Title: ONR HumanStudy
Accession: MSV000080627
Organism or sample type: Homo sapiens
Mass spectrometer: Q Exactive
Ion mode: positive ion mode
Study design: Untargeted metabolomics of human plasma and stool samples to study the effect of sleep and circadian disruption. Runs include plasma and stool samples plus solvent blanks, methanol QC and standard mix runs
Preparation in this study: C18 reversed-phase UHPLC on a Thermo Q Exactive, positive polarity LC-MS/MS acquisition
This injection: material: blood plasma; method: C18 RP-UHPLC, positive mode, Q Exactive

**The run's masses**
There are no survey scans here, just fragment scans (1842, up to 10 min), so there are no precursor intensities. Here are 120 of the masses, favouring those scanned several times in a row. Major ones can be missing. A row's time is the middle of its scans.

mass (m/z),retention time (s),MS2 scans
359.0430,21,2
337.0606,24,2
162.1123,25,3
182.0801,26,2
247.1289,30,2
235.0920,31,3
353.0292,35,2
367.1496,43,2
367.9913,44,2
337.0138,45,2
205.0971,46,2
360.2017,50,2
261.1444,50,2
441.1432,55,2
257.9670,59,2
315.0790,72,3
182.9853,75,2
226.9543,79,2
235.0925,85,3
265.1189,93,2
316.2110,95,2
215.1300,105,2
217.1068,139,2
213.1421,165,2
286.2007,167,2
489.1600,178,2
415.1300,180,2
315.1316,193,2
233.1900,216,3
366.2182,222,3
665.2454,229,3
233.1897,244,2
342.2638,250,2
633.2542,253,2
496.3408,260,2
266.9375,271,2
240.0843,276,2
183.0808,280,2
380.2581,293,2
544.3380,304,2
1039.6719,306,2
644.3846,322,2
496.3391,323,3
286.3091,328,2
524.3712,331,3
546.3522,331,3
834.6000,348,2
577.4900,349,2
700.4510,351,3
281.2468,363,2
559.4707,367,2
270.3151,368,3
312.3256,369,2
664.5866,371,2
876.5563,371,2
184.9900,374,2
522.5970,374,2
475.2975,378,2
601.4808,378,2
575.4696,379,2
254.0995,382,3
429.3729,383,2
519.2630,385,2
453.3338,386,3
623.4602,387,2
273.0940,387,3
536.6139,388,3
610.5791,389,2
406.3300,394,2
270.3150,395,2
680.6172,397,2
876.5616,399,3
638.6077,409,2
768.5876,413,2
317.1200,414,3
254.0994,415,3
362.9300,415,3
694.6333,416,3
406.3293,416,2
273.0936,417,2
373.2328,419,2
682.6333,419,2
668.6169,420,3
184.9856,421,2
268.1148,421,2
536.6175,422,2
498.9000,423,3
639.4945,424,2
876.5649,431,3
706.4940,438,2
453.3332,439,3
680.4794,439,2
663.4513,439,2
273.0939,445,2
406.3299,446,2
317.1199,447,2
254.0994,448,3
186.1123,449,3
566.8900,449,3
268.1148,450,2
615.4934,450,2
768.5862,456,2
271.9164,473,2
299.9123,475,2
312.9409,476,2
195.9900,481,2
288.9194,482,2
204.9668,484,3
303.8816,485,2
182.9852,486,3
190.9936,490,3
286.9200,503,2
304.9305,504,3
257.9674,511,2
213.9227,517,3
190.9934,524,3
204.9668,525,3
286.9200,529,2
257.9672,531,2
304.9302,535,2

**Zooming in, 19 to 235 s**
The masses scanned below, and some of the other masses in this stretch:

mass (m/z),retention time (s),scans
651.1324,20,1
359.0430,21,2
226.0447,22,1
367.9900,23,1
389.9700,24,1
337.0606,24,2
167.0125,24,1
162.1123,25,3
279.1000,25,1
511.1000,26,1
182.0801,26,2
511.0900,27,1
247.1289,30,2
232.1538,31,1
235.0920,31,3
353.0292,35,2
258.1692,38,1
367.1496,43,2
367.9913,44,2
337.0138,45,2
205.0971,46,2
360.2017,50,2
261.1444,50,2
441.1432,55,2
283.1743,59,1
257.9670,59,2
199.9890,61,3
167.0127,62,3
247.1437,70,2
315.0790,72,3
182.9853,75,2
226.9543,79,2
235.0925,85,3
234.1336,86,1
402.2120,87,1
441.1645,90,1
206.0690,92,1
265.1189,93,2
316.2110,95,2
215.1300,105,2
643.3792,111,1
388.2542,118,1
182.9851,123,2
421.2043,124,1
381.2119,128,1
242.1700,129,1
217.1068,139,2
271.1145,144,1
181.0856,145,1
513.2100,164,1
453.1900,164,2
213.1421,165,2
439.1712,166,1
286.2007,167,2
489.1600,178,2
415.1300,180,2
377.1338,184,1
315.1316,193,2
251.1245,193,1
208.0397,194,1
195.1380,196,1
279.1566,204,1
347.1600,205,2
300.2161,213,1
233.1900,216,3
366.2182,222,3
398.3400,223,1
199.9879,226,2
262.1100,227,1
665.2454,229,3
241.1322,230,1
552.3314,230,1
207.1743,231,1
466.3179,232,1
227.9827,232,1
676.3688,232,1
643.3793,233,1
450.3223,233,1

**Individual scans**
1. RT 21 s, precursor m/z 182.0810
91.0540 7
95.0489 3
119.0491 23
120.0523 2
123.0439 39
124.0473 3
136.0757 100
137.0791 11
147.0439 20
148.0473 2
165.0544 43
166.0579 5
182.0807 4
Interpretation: [M+H]+, C9H11NO3, NC(Cc1ccc(O)cc1)C(=O)O, Tyrosine [level 2]. Compound class: Organic acids and derivatives > Carboxylic acids and derivatives.
Peak assignments: 182.0807: precursor | 165.0544: C9H9O3+ (NH3 lost) | 147.0439: C9H7O2+ (H2O + NH3 lost) | 136.0757: C8H10NO+ (CH2O2 lost) | 123.0439: C7H7O2+ (C2H5NO lost) | 119.0491: C8H7O+ (CH5NO2 lost) | 95.0489: C6H7O+ (C3H5NO2 lost) | 91.0540: C7H7+ (C2H5NO3 lost)

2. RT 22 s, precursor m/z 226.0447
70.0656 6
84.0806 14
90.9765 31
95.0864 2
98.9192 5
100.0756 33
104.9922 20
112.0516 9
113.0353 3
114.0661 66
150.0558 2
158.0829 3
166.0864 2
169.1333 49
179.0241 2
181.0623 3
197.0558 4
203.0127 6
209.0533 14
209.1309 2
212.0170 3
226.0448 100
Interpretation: Appears at about the same time as scan 1, and the two masses fit one molecule, C9H11NO3, as [M+H]+ there and [M+2Na-H]+ here. Going by this scan only: Not annotated.

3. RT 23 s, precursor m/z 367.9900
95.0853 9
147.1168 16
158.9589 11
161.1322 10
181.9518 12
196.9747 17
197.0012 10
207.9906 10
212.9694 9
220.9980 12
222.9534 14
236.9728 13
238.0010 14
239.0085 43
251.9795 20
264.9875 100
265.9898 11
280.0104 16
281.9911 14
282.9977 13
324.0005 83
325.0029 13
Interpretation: Likely metal adduct ion.

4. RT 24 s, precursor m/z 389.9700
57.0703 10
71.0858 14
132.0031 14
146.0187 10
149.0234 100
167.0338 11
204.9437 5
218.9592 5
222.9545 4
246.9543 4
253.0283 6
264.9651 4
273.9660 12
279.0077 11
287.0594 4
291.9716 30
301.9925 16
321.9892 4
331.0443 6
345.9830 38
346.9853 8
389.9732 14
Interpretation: By mass alone: 71.0858 C5H11+, 57.0703 C4H9+.

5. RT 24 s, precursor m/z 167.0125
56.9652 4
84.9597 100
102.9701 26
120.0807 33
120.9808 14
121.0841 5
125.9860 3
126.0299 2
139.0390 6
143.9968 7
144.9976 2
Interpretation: Likely calcium adduct ion: CaC5H7N2O2+.

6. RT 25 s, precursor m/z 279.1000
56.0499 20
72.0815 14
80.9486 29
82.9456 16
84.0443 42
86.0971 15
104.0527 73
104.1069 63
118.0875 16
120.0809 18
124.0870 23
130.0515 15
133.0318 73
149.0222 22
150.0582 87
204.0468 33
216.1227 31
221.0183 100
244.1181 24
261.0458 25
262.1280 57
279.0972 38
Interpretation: Ion formula C10H19N2O5S+; adduct and structure open. Class: Carboxylic acids and derivatives.
Peak assignments: 216.1227: C10H18NO4+ (HNOS lost) | 150.0582: C5H12NO2S+ | 149.0222: C8H5O3+ | 133.0318: C5H9O2S+ | 130.0515: C8H6N2+• | 120.0809: C8H10N+ | 104.1069: C5H14NO+ | 104.0527: C4H10NS+ | 86.0971: C5H12N+ | 84.0443: C4H6NO+ | 72.0815: C4H10N+ | 56.0499: C3H6N+

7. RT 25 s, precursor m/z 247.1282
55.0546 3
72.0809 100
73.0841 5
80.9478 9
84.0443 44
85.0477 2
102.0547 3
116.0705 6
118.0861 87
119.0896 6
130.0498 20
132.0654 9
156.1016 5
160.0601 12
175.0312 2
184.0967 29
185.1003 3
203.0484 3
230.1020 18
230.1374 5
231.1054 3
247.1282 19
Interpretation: Tentatively gamma-glutamylvaline, CC(C)C(NC(=O)CCC(N)C(=O)O)C(=O)O (C10H18N2O5, [M+H]+). Class: Carboxylic acids and derivatives.
Peak assignments: 247.1282: precursor | 230.1020: C10H16NO5+ (NH3 lost) | 184.0967: C9H14NO3+ (CH5NO2 lost) | 160.0601: C6H10NO4+ (C4H9NO lost) | 156.1016: C8H14NO2+ (C2H5NO3 lost) | 132.0654: C5H10NO3+ | 130.0498: C5H8NO3+ | 118.0861: C5H12NO2+ | 116.0705: C5H10NO2+ | 84.0443: C4H6NO+ | 72.0809: C4H10N+
Candidates for C10H18N2O5 [M+H]+, with the chance of each: 70% gamma-glutamylvaline, CC(C)C(NC(=O)CCC(N)C(=O)O)C(=O)O | 4% 2-amino-5-[[(1S)-1-carboxybutyl]amino]-5-oxopentanoic acid, CCCC(NC(=O)CCC(N)C(=O)O)C(=O)O | 26% not listed

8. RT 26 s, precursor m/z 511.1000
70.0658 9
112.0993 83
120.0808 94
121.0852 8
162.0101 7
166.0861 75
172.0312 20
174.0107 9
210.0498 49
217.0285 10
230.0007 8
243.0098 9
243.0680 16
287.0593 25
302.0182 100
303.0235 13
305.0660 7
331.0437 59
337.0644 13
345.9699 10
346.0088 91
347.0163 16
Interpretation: By mass alone: 120.0808 C8H10N+, 70.0658 C4H8N+.

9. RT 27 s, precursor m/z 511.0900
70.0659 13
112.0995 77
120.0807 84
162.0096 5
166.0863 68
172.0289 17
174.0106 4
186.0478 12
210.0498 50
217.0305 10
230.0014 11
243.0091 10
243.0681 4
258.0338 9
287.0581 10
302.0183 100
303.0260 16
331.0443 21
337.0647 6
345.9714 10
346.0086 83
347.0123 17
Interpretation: By mass alone: 120.0807 C8H10N+, 70.0659 C4H8N+.

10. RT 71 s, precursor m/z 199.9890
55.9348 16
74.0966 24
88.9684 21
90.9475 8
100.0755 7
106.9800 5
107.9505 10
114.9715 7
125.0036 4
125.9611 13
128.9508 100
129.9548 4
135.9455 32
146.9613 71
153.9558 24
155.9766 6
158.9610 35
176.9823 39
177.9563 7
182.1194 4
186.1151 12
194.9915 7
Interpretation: Likely inorganic or metal-containing ion.

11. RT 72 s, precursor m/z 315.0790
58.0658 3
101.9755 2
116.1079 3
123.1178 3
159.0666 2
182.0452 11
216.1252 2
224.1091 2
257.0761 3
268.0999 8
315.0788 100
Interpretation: [M+Na]+ of C10H16N2O8, probably EDTA, O=C(O)CN(CCN(CC(=O)O)CC(=O)O)CC(=O)O. Class: Carboxylic acids and derivatives. This scan alone may not settle the call.
Peak assignments: 315.0788: precursor | 257.0761: C10H13N2O6+ | 182.0452: C8H8NO4+ | 116.1079: C6H14NO+ | 58.0658: C3H8N+
Candidates for C10H16N2O8 [M+Na]+, with the chance of each: 79% EDTA, O=C(O)CN(CCN(CC(=O)O)CC(=O)O)CC(=O)O | 4% O=CC(O)N(CCN(CC(=O)O)CC(=O)O)CC(=O)O | 17% not listed

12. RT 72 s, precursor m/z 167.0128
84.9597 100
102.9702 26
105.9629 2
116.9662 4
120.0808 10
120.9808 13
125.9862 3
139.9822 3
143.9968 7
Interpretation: Likely inorganic or metal-containing ion.

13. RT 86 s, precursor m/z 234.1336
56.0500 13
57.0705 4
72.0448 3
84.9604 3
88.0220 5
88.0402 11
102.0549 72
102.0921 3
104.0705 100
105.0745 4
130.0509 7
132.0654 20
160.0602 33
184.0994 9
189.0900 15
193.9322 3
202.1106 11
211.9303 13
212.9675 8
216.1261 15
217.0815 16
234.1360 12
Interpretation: Ion C10H20NO5+, likely [M+H]+ of C10H19NO5; structure open. Class: Carboxylic acids and derivatives.
Peak assignments: 234.1360: precursor | 160.0602: C6H10NO4+ (C4H10O lost) | 132.0654: C5H10NO3+ | 104.0705: C4H10NO2+ | 102.0549: C4H8NO2+ | 88.0402: C3H6NO2+ | 57.0705: C4H9+ | 56.0500: C3H6N+

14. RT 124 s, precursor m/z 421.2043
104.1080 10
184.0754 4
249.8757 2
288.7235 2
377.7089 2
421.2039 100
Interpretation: By mass alone: 104.1080 C5H14NO+. Formula candidates: C26H30ClN2O+ 0.44.

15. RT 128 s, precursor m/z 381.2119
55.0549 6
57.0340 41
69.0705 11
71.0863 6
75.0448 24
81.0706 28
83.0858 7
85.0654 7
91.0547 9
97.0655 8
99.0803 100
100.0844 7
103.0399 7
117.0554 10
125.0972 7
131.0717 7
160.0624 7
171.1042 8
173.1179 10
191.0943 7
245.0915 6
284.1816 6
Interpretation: By mass alone: 173.1179 C9H17O3+, 117.0554 C5H9O3+, 97.0655 C6H9O+, 91.0547 C7H7+, 85.0654 C5H9O+, 83.0858 C6H11+, 81.0706 C6H9+, 75.0448 C3H7O2+, 71.0863 C5H11+, 69.0705 C5H9+, 57.0340 C3H5O+, 55.0549 C4H7+.

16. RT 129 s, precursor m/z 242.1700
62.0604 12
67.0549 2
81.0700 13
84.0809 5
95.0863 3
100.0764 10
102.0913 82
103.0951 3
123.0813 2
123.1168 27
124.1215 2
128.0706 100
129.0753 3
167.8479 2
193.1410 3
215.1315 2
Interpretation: By mass alone: 123.1168 C9H15+, 81.0700 C6H9+, 62.0604 C2H8NO+.

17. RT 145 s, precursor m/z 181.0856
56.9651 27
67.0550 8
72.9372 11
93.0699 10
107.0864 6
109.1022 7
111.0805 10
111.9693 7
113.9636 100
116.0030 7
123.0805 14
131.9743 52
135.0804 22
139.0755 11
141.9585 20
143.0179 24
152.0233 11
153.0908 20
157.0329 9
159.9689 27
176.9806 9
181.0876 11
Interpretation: Tentative composition C10H13O3+. Some main peaks are unassigned, so the spectrum may be mixed.

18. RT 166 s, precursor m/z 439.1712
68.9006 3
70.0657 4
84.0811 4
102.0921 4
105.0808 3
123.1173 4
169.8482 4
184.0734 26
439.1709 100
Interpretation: By mass alone: 123.1173 C9H15+, 102.0921 C5H12NO+, 84.0811 C5H10N+, 70.0657 C4H8N+. Formula candidates: C20H27N2O9+ 0.11.

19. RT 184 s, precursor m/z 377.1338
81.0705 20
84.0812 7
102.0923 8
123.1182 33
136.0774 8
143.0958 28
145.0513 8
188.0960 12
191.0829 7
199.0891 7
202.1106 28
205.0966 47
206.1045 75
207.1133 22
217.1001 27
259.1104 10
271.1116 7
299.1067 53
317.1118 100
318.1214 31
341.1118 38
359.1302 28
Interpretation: Tentative composition C18H21N2O7+.
Peak assignments: 341.1118: C18H17N2O5+ (2 H2O lost) | 318.1214: C16H18N2O5+• | 317.1118: C16H17N2O5+ (C2H4O2 lost) | 217.1001: C17H13+ | 207.1133: C11H15N2O2+ | 206.1045: C11H14N2O2+• | 205.0966: C11H13N2O2+ | 202.1106: C12H14N2O+• | 102.0923: C5H12NO+ | 84.0812: C5H10N+ | 81.0705: C6H9+

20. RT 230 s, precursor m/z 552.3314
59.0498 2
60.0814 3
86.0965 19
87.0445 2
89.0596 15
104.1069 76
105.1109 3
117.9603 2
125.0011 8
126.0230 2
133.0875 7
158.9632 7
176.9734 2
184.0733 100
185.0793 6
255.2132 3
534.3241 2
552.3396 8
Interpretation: A weak lead: LPC 18:2;O2, C26H50NO9P, [M+H]+.
Peak assignments: 184.0733: C5H15NO4P+ | 104.1069: C5H14NO+ | 89.0596: C4H9O2+ | 86.0965: C5H12N+

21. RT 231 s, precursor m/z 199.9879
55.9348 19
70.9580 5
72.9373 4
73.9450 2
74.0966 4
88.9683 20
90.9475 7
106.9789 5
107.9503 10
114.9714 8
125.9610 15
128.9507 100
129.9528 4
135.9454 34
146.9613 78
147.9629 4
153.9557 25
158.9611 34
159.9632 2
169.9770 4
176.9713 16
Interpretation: Likely inorganic or metal-containing ion.

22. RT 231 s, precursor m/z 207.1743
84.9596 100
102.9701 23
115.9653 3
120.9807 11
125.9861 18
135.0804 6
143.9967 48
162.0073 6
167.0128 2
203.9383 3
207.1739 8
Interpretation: Tentative composition C14H23O+. This scan alone may not settle the call. Some main peaks are unassigned, so the spectrum may be mixed.

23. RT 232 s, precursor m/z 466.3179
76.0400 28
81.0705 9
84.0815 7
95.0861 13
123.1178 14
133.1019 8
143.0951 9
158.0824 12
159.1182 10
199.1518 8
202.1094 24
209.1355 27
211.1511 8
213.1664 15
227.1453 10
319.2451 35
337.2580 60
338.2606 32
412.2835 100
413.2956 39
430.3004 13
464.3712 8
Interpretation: [M+H]+ of C26H43NO6, probably glycocholic acid, CC(CCC(=O)NCC(=O)O)C1CCC2C3C(O)CC4CC(O)CCC4(C)C3CC(O)C12C. Class: Steroids and steroid derivatives. This scan alone may not settle the call.
Peak assignments: 412.2835: C26H38NO3+ (3 H2O lost) | 338.2606: C24H34O+• | 337.2580: C17H37O6+ | 133.1019: C10H13+ | 123.1178: C9H15+ | 95.0861: C7H11+ | 84.0815: C5H10N+ | 81.0705: C6H9+ | 76.0400: C2H6NO2+
Candidates for C26H43NO6 [M+H]+, with the chance of each: 83% glycocholic acid, CC(CCC(=O)NCC(=O)O)C1CCC2C3C(O)CC4CC(O)CCC4(C)C3CC(O)C12C | 17% not listed

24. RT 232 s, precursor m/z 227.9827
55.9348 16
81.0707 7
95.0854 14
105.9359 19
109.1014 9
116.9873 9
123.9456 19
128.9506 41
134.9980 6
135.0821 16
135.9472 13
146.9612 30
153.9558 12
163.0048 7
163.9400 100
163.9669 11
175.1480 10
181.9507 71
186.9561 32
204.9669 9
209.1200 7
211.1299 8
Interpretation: Likely inorganic or metal-containing ion.

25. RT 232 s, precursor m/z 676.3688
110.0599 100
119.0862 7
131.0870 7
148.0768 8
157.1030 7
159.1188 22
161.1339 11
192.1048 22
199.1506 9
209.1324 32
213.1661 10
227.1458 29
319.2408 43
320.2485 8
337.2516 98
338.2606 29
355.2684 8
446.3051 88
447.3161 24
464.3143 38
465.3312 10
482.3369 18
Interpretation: Tentative composition C36H54NO11+.
Peak assignments: 482.3369: C31H46O4+• | 464.3143: C30H42NO3+ | 446.3051: C30H40NO2+ | 338.2606: C24H34O+• | 337.2516: C24H33O+ | 319.2408: C24H31+ | 209.1324: C16H17+ | 119.0862: C9H11+ | 110.0599: C6H8NO+

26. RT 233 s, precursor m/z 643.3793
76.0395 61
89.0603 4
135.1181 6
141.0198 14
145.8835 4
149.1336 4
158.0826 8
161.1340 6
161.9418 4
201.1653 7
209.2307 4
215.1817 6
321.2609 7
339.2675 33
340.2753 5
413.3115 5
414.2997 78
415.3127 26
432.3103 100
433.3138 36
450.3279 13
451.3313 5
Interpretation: [M+NH4]+ of C32H51NO11; a weak lead is Glycochenodeoxycholic acid 3-glucuronide, CC(CCC(=O)NCC(=O)O)C1CCC2C3C(O)CC4CC(OC5OC(C(=O)O)C(O)C(O)C5O)CCC4(C)C3CCC12C or something close to it. Class: Steroids and steroid derivatives.
Peak assignments: 432.3103: C26H42NO4+ | 415.3127: C29H39N2+ | 414.2997: C26H40NO3+ | 339.2675: C24H35O+ | 89.0603: C4H9O2+ | 76.0395: C2H6NO2+
Candidates for C32H51NO11 [M+NH4]+, with the chance of each: 33% Glycochenodeoxycholic acid 3-glucuronide, CC(CCC(=O)NCC(=O)O)C1CCC2C3C(O)CC4CC(OC5OC(C(=O)O)C(O)C(O)C5O)CCC4(C)C3CCC12C | 67% not listed

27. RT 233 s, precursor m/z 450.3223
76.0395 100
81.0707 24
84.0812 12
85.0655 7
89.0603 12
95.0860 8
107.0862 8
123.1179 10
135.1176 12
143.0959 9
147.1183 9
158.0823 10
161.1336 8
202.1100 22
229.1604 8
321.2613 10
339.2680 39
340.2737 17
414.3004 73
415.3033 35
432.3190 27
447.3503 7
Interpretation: [M+H]+ of C26H43NO5; probably Glycoursodeoxycholic acid, CC(CCC(=O)NCC(=O)O)C1CCC2C3C(O)CC4CC(O)CCC4(C)C3CCC12C or a near isomer. Class: Steroids and steroid derivatives.
Peak assignments: 414.3004: C26H40NO3+ (2 H2O lost) | 339.2680: C24H35O+ | 321.2613: C17H37O5+ | 135.1176: C10H15+ | 107.0862: C8H11+ | 95.0860: C7H11+ | 85.0655: C5H9O+ | 84.0812: C5H10N+ | 81.0707: C6H9+ | 76.0395: C2H6NO2+

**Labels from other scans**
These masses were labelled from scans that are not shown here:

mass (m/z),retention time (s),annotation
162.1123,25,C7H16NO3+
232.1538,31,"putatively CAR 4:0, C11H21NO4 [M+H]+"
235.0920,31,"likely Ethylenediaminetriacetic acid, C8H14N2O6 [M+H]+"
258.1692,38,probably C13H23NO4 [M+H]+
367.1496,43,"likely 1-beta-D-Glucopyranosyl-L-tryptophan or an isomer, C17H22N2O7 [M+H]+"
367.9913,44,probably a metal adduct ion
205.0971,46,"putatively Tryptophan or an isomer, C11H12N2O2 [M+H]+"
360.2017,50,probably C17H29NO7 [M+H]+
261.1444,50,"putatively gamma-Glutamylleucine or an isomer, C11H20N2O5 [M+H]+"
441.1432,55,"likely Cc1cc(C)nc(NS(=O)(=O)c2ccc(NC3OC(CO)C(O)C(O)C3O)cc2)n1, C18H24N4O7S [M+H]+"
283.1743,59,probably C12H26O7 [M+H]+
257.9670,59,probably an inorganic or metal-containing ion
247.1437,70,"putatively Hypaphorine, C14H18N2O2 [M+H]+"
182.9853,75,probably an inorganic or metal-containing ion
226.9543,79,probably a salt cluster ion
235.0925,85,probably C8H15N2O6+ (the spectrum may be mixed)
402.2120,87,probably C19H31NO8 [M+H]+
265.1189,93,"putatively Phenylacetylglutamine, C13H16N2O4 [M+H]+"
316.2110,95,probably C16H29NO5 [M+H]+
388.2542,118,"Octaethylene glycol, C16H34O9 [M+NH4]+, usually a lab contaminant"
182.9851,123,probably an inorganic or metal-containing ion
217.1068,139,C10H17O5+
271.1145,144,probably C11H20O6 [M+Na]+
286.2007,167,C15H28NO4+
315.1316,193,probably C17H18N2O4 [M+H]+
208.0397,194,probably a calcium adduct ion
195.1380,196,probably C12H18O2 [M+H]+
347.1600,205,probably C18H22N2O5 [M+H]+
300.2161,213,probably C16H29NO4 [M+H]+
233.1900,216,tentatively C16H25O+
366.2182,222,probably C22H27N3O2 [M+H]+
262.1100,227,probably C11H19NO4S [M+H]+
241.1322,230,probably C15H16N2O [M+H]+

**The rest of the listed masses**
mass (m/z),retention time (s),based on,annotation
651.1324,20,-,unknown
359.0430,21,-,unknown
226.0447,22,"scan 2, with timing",probably [M+2Na-H]+ of the molecule that gives 182.0801 (putatively Tyrosine)
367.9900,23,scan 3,probably a metal adduct ion
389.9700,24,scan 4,unknown
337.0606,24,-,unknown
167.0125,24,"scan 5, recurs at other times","probably a calcium adduct ion (perhaps background, or a peak's tail)"
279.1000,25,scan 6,C10H19N2O5S+
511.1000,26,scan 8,unknown
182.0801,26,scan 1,"putatively Tyrosine, C9H11NO3 [M+H]+"
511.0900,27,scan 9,unknown
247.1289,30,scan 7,"tentatively gamma-glutamylvaline, C10H18N2O5 [M+H]+"
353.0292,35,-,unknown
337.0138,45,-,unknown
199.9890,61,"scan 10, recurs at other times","probably an inorganic or metal-containing ion (perhaps background, or a peak's tail)"
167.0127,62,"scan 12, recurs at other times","probably an inorganic or metal-containing ion (perhaps background, or a peak's tail)"
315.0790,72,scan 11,"likely EDTA, C10H16N2O8 [M+Na]+, usually a lab contaminant"
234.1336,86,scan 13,probably C10H19NO5 [M+H]+
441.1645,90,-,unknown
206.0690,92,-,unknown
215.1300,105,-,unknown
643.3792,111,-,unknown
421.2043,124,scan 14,unknown
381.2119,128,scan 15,unknown
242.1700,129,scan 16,unknown
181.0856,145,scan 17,tentatively C10H13O3+ (the spectrum may be mixed)
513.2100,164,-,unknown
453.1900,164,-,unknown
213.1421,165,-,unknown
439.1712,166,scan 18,unknown
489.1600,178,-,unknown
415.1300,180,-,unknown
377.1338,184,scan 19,tentatively C18H21N2O7+
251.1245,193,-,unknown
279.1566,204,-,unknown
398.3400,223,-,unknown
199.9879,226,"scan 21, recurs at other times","probably an inorganic or metal-containing ion (perhaps background, or a peak's tail)"
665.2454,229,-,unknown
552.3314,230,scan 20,"tentatively LPC 18:2;O2, C26H50NO9P [M+H]+"
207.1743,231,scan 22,tentatively C14H23O+ (the spectrum may be mixed)
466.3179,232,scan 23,"likely glycocholic acid, C26H43NO6 [M+H]+"
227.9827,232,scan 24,probably an inorganic or metal-containing ion
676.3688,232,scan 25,tentatively C36H54NO11+
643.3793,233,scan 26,"tentatively Glycochenodeoxycholic acid 3-glucuronide or an isomer, C32H51NO11 [M+NH4]+"
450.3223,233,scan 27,"likely Glycoursodeoxycholic acid or an isomer, C26H43NO5 [M+H]+"

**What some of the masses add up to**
- At 26 s, 2 masses probably come from one molecule, putatively Tyrosine (C9H11NO3): 182.0801 [M+H]+ and 226.0447 [M+2Na-H]+.